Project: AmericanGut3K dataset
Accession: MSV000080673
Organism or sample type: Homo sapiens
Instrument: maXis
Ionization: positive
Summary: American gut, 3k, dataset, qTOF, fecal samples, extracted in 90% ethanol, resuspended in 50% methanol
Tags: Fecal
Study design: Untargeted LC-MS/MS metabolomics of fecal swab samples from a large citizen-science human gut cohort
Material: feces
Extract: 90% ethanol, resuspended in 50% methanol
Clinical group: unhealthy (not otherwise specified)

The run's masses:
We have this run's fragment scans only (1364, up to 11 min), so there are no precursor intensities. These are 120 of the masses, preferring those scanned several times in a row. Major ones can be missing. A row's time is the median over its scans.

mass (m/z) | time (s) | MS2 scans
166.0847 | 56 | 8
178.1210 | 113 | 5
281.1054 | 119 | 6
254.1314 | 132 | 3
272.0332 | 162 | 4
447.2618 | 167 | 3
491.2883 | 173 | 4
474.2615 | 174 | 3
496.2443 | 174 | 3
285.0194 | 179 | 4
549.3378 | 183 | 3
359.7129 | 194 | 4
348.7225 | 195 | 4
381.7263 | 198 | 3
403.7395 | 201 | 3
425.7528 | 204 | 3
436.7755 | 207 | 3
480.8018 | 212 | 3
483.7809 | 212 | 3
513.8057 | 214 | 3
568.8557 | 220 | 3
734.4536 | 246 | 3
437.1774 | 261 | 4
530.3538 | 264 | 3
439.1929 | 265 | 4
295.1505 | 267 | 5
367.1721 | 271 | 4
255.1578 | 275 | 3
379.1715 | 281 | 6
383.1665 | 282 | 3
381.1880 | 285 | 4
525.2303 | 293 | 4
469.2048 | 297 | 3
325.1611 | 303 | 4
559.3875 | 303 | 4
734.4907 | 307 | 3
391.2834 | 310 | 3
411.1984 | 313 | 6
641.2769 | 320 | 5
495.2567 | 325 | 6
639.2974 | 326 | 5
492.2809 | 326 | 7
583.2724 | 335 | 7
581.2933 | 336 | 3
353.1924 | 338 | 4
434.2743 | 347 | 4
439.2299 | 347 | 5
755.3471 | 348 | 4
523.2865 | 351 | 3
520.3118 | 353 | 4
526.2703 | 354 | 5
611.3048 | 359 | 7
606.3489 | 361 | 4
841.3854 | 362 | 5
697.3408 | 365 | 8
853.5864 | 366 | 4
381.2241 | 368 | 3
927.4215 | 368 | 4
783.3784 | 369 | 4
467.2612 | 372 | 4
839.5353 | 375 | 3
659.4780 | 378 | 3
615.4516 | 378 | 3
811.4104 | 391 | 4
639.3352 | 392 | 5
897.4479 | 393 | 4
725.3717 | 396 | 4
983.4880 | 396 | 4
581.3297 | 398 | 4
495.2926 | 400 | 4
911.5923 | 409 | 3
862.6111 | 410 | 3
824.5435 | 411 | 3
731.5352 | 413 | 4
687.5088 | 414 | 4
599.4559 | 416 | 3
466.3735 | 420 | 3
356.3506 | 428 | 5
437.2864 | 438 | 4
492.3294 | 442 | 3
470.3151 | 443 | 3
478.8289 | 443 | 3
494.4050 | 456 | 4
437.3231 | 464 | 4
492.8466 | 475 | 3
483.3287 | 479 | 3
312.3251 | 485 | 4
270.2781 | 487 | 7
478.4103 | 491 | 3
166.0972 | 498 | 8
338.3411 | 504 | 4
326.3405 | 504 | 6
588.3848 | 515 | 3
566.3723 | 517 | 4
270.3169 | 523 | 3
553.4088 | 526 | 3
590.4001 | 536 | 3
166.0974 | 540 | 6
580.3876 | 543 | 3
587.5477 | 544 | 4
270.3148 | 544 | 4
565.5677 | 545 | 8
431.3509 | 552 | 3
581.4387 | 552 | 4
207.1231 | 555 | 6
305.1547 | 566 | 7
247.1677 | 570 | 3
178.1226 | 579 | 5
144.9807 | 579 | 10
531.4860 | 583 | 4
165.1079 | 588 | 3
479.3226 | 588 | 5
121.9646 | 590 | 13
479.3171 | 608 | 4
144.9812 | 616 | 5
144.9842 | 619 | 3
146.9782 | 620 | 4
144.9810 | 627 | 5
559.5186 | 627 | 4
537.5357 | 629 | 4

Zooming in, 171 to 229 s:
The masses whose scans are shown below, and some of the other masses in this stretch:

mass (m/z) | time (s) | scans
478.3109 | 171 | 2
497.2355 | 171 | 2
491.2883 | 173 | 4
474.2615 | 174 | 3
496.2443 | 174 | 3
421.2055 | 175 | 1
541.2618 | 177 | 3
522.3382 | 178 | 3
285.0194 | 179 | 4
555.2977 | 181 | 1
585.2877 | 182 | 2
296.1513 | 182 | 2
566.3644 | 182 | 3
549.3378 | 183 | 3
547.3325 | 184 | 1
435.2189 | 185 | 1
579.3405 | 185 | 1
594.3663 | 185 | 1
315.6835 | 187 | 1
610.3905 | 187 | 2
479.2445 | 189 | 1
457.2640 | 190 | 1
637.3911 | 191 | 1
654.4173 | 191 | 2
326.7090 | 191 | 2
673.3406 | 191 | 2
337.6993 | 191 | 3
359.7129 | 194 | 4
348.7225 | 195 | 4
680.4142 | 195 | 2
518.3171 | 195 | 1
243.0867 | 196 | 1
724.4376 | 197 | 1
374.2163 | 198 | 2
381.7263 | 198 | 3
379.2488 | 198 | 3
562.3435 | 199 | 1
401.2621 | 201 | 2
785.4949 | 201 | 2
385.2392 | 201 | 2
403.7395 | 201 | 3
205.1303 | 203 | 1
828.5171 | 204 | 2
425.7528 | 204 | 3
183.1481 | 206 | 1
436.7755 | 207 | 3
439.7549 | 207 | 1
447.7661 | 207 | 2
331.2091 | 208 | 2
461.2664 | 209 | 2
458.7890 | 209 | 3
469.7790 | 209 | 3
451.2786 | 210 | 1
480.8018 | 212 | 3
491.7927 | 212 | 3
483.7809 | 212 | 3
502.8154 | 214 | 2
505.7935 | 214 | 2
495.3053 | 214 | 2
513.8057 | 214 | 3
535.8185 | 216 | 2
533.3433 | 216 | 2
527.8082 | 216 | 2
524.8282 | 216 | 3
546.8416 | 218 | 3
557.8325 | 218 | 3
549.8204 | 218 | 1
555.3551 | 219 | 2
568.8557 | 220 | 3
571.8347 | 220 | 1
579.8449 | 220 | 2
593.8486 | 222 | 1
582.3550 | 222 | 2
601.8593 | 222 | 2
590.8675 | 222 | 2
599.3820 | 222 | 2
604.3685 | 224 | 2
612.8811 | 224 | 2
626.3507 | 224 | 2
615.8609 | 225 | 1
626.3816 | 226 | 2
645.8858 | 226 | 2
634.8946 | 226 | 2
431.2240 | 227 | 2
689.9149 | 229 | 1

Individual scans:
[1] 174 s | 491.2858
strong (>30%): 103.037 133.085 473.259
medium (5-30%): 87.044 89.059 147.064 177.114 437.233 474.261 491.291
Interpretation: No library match. No confident formula. Low-mass fragments fit 89.059 C4H9O2+, 87.044 C4H7O2+. Possible markers: 89.059 (polyethylene glycol unit).

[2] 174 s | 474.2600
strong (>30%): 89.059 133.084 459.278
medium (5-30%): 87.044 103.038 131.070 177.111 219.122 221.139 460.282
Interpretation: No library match. No confident formula. Low-mass fragments fit 103.038 C4H7O3+, 89.059 C4H9O2+, 87.044 C4H7O2+. Possible markers: 89.059 (polyethylene glycol unit).

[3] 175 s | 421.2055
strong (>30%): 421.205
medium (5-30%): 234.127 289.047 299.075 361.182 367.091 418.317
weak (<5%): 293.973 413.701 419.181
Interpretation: Ion formula probably C17H34NaO10+. This ion alone may not settle the call.

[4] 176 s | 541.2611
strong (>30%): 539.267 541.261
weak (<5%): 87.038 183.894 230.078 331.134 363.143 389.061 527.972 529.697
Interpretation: Ion formula probably C22H46KO12+. This scan alone may not settle the call.

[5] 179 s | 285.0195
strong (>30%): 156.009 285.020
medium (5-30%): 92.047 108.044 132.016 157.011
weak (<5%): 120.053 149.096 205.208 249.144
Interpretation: [M+H]+ of C10H9ClN4O2S; probably Sulfachloropyridazine, Nc1ccc(S(=O)(=O)Nc2ccc(Cl)nn2)cc1 or a near isomer. This scan alone may not settle the call.
Peak assignments:
  285.020 precursor
  156.009 C4H4N4OS+•
  108.044 C6H6NO+

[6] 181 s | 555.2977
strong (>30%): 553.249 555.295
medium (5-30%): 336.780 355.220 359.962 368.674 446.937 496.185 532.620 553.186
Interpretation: Ion formula probably C23H48NaO13+. This ion alone may not settle the call. Much of the strong signal is not assigned to this ion.

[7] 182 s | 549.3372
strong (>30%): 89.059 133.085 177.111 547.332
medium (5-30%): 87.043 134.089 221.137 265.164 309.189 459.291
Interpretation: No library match. No confident formula. Low-mass fragments fit 89.059 C4H9O2+, 87.043 C4H7O2+. Possible markers: 89.059 (polyethylene glycol unit).

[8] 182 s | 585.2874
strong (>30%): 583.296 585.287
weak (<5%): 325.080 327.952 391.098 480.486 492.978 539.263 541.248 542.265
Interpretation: Ion formula probably C24H50KO13+. This scan alone may not settle the call.

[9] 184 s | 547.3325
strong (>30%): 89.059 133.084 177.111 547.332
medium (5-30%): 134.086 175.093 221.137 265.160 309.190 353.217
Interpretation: Ion formula probably C24H51O13+. This scan alone may not settle the call.
Peak assignments:
  547.332 precursor
  353.217 C16H33O8+
  309.190 C14H29O7+
  221.137 C10H21O5+
  177.111 C8H17O4+
  89.059 C4H9O2+

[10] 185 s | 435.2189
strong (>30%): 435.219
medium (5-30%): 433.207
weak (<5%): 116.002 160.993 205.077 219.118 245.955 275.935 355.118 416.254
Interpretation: Ion formula probably C18H36NaO10+. This ion alone may not settle the call.

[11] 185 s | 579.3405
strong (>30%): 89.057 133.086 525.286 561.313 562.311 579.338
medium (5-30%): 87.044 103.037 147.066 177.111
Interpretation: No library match. No confident formula. Losses from the precursor: NH3 to 562.311. Low-mass fragments fit 133.086 C6H13O3+, 87.044 C4H7O2+. Possible markers: 133.086 (polyethylene glycol unit).

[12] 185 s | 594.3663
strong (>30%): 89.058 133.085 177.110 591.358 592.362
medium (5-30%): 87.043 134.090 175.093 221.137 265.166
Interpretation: Ion formula probably C25H56NO14+. This scan alone may not settle the call. Much of the strong signal is not assigned to this ion.

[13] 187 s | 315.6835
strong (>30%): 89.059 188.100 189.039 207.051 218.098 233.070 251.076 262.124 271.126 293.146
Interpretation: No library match. No confident formula. Low-mass fragments fit 89.059 C4H9O2+. Possible markers: 89.059 (polyethylene glycol unit).

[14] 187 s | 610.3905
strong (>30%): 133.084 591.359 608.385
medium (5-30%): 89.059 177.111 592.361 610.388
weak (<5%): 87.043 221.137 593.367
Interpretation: Ion formula probably C26H58NO14+. What was isolated is the M+2 isotope of that ion.

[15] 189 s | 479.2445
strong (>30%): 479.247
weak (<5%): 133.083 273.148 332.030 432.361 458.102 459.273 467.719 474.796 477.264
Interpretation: Ion formula probably C20H40NaO11+. This ion alone may not settle the call.

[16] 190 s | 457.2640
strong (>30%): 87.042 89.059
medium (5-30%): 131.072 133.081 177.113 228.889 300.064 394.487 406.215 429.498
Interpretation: Ion formula probably C20H41O11+. Much of the strong signal is not assigned to this ion.

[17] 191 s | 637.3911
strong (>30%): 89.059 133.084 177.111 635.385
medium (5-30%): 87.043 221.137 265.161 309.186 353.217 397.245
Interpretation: Tentatively HO-PEG14-OH, OCCOCCOCCOCCOCCOCCOCCOCCOCCOCCOCCOCCOCCOCCO (C28H58O15, [M+H]+). Likely class: Organooxygen compounds. What was isolated is the M+2 isotope of that ion.

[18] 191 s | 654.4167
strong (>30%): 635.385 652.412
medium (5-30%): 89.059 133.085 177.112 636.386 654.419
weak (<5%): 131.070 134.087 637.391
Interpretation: Tentatively HO-PEG14-OH, OCCOCCOCCOCCOCCOCCOCCOCCOCCOCCOCCOCCOCCOCCO (C28H58O15, [M+NH4]+). What was isolated is the M+2 isotope of that ion.

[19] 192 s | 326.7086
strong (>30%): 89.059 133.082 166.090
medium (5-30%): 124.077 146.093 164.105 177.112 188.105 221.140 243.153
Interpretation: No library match. No confident formula. Low-mass fragments fit 89.059 C4H9O2+. Possible markers: 89.059 (polyethylene glycol unit).

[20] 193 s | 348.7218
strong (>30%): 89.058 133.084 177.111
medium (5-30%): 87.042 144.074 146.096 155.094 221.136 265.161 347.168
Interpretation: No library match. No confident formula. Low-mass fragments fit 146.096 C10H12N+.

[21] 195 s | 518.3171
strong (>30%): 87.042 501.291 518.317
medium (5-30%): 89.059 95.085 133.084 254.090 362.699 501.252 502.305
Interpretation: Ion formula probably C22H48NO12+.

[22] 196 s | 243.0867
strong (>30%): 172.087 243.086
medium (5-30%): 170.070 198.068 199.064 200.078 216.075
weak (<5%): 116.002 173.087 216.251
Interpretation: Ion formula C12H11N4O2+; adduct and structure open. This scan alone may not settle the call.

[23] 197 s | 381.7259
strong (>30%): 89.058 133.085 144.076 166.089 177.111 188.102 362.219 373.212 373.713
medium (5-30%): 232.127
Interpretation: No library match. No confident formula. Low-mass fragments fit 144.076 C5H10N3O2+.

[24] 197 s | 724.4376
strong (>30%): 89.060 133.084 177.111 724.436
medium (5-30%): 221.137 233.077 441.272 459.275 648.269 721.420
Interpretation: Ion formula probably C31H66NO17+. This scan alone may not settle the call.

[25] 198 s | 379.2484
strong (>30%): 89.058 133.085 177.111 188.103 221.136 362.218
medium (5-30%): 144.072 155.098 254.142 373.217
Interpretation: Ion formula probably C22H35O5+. This scan alone may not settle the call.

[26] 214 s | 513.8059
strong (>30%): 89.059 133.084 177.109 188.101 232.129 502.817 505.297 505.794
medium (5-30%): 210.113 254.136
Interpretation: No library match. No confident formula. Low-mass fragments fit 89.059 C4H9O2+. Possible markers: 89.059 (polyethylene glycol unit).

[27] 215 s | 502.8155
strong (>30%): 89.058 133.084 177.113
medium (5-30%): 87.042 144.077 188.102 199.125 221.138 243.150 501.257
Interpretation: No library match. No confident formula.

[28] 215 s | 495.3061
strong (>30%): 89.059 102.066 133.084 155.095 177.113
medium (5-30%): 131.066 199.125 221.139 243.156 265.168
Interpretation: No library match. No confident formula. Low-mass fragments fit 89.059 C4H9O2+. Possible markers: 89.059 (polyethylene glycol unit).

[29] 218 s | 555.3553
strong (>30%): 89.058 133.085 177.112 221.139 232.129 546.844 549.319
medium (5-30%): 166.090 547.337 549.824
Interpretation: Ion formula probably C30H51O9+. This scan alone may not settle the call. Much of the strong signal is not assigned to this ion.

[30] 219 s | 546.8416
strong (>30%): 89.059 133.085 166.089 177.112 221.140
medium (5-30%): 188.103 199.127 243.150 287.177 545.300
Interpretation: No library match. No confident formula. Low-mass fragments fit 89.059 C4H9O2+. Possible markers: 89.059 (polyethylene glycol unit).

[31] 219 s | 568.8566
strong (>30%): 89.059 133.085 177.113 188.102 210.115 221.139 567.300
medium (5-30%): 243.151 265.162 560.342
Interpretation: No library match. No confident formula. Low-mass fragments fit 89.059 C4H9O2+. Possible markers: 89.059 (polyethylene glycol unit).

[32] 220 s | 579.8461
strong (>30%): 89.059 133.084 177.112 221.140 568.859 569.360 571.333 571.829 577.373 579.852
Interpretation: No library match. No confident formula. Low-mass fragments fit 89.059 C4H9O2+. Possible markers: 89.059 (polyethylene glycol unit).

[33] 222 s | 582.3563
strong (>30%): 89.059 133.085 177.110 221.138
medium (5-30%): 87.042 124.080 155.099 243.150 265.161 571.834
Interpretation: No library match. No confident formula. Low-mass fragments fit 89.059 C4H9O2+. Possible markers: 89.059 (polyethylene glycol unit).

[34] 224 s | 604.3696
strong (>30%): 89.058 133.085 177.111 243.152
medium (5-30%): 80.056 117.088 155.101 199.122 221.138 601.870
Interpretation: Ion formula probably C30H54NO11+. This scan alone may not settle the call.

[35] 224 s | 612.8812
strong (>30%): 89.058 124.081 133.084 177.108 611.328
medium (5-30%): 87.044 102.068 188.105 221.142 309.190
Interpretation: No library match. No confident formula. Low-mass fragments fit 87.044 C4H7O2+.

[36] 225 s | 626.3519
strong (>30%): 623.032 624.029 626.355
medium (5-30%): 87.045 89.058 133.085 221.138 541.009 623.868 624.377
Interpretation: Ion formula probably C30H53NNaO11+. This ion alone may not settle the call. Much of the strong signal is not assigned to this ion.

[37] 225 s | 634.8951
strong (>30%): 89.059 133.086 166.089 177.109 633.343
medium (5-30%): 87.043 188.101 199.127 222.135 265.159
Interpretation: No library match. No confident formula. Low-mass fragments fit 133.086 C6H13O3+, 89.059 C4H9O2+. Possible markers: 133.086 (polyethylene glycol unit), 89.059 (polyethylene glycol unit).

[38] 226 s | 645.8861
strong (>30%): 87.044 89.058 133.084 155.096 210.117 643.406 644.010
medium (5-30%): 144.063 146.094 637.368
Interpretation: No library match. No confident formula. Low-mass fragments fit 89.058 C4H9O2+, 87.044 C4H7O2+. Possible markers: 89.058 (polyethylene glycol unit).

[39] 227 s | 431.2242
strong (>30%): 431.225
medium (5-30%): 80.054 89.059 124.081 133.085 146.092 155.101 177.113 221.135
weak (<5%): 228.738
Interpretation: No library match. No confident formula. Low-mass fragments fit 89.059 C4H9O2+. Possible markers: 89.059 (polyethylene glycol unit).

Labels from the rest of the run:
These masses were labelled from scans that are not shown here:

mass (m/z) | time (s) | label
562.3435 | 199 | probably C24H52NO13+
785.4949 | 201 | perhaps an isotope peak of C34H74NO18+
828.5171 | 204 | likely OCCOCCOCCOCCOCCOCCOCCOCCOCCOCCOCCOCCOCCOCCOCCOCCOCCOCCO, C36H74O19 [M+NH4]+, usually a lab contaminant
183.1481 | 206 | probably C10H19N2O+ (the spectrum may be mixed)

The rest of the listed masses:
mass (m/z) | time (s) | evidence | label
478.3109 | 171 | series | probably an ethoxylated polymer, in a series with steps of C2H4O
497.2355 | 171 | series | probably an ethoxylated polymer, in a series with steps of C2H4O
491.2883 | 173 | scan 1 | unknown
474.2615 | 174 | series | probably an ethoxylated polymer, in a series with steps of C2H4O
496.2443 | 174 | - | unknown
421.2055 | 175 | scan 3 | tentatively C17H34NaO10+
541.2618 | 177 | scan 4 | tentatively C22H46KO12+, in a PEG-type series, so probably a contaminant
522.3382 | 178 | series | probably an ethoxylated polymer, in a series with steps of C2H4O
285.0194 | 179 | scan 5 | likely Sulfachloropyridazine or an isomer, C10H9ClN4O2S [M+H]+, often an added standard
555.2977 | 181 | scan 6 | tentatively C23H48NaO13+ (the spectrum may be mixed)
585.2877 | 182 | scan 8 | tentatively C24H50KO13+, in a PEG-type series, so probably a contaminant
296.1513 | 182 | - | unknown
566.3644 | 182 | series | probably an ethoxylated polymer, in a series with steps of C2H4O
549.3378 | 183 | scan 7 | unknown
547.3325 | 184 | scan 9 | tentatively C24H51O13+
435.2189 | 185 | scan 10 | tentatively C18H36NaO10+
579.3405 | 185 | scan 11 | unknown
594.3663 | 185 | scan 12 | tentatively C25H56NO14+ (the spectrum may be mixed)
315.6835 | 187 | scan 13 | unknown
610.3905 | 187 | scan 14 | perhaps an isotope peak of C26H58NO14+, in a PEG-type series, so probably a contaminant
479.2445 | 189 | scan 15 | tentatively C20H40NaO11+
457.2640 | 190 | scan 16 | tentatively C20H41O11+ (the spectrum may be mixed)
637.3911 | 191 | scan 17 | perhaps an isotope peak of C28H59O15+
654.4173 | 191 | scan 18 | perhaps an isotope peak of C28H62NO15+, in a PEG-type series, so probably a contaminant
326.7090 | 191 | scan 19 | unknown
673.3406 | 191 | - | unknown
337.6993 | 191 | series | probably an ethoxylated polymer, in a series with steps of C2H4O
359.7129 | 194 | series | probably an ethoxylated polymer, in a series with steps of C2H4O
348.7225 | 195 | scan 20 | unknown
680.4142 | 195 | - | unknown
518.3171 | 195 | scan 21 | tentatively C22H48NO12+
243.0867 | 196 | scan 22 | probably C12H11N4O2+
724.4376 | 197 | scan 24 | tentatively C31H66NO17+
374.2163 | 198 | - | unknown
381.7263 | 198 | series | probably an ethoxylated polymer, in a series with steps of C2H4O
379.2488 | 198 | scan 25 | tentatively C22H35O5+, in a PEG-type series, so probably a contaminant
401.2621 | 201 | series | probably an ethoxylated polymer, in a series with steps of C2H4O
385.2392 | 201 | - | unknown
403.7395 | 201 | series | probably an ethoxylated polymer, in a series with steps of C2H4O
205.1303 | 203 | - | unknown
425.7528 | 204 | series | probably an ethoxylated polymer, in a series with steps of C2H4O
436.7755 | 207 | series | probably an ethoxylated polymer, in a series with steps of C2H4O
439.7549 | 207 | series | probably an ethoxylated polymer, in a series with steps of C2H4O
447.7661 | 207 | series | probably an ethoxylated polymer, in a series with steps of C2H4O
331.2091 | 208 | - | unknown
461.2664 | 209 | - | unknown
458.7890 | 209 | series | probably an ethoxylated polymer, in a series with steps of C2H4O
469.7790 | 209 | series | probably an ethoxylated polymer, in a series with steps of C2H4O
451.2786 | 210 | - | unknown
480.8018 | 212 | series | probably an ethoxylated polymer, in a series with steps of C2H4O
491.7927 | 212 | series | probably an ethoxylated polymer, in a series with steps of C2H4O
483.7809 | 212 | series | probably an ethoxylated polymer, in a series with steps of C2H4O
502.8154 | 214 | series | probably an ethoxylated polymer, in a series with steps of C2H4O
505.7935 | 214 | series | probably an ethoxylated polymer, in a series with steps of C2H4O
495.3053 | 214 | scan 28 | unknown
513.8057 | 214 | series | probably an ethoxylated polymer, in a series with steps of C2H4O
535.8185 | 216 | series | probably an ethoxylated polymer, in a series with steps of C2H4O
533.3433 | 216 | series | probably an ethoxylated polymer, in a series with steps of C2H4O
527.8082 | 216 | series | probably an ethoxylated polymer, in a series with steps of C2H4O
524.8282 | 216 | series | probably an ethoxylated polymer, in a series with steps of C2H4O
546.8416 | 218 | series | probably an ethoxylated polymer, in a series with steps of C2H4O
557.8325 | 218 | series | probably an ethoxylated polymer, in a series with steps of C2H4O
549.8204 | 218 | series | probably an ethoxylated polymer, in a series with steps of C2H4O
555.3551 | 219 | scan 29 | tentatively C30H51O9+ (the spectrum may be mixed), in a PEG-type series, so probably a contaminant
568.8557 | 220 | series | probably an ethoxylated polymer, in a series with steps of C2H4O
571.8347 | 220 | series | probably an ethoxylated polymer, in a series with steps of C2H4O
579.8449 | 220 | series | probably an ethoxylated polymer, in a series with steps of C2H4O
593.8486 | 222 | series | probably an ethoxylated polymer, in a series with steps of C2H4O
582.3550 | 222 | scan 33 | unknown
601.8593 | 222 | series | probably an ethoxylated polymer, in a series with steps of C2H4O
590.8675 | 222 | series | probably an ethoxylated polymer, in a series with steps of C2H4O
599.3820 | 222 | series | probably an ethoxylated polymer, in a series with steps of C2H4O
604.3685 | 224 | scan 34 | tentatively C30H54NO11+
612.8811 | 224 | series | probably an ethoxylated polymer, in a series with steps of C2H4O
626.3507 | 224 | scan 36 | tentatively C30H53NNaO11+ (the spectrum may be mixed)
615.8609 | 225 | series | probably an ethoxylated polymer, in a series with steps of C2H4O
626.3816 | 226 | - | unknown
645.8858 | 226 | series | probably an ethoxylated polymer, in a series with steps of C2H4O
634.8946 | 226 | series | probably an ethoxylated polymer, in a series with steps of C2H4O
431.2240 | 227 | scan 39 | unknown
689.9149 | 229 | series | probably an ethoxylated polymer, in a series with steps of C2H4O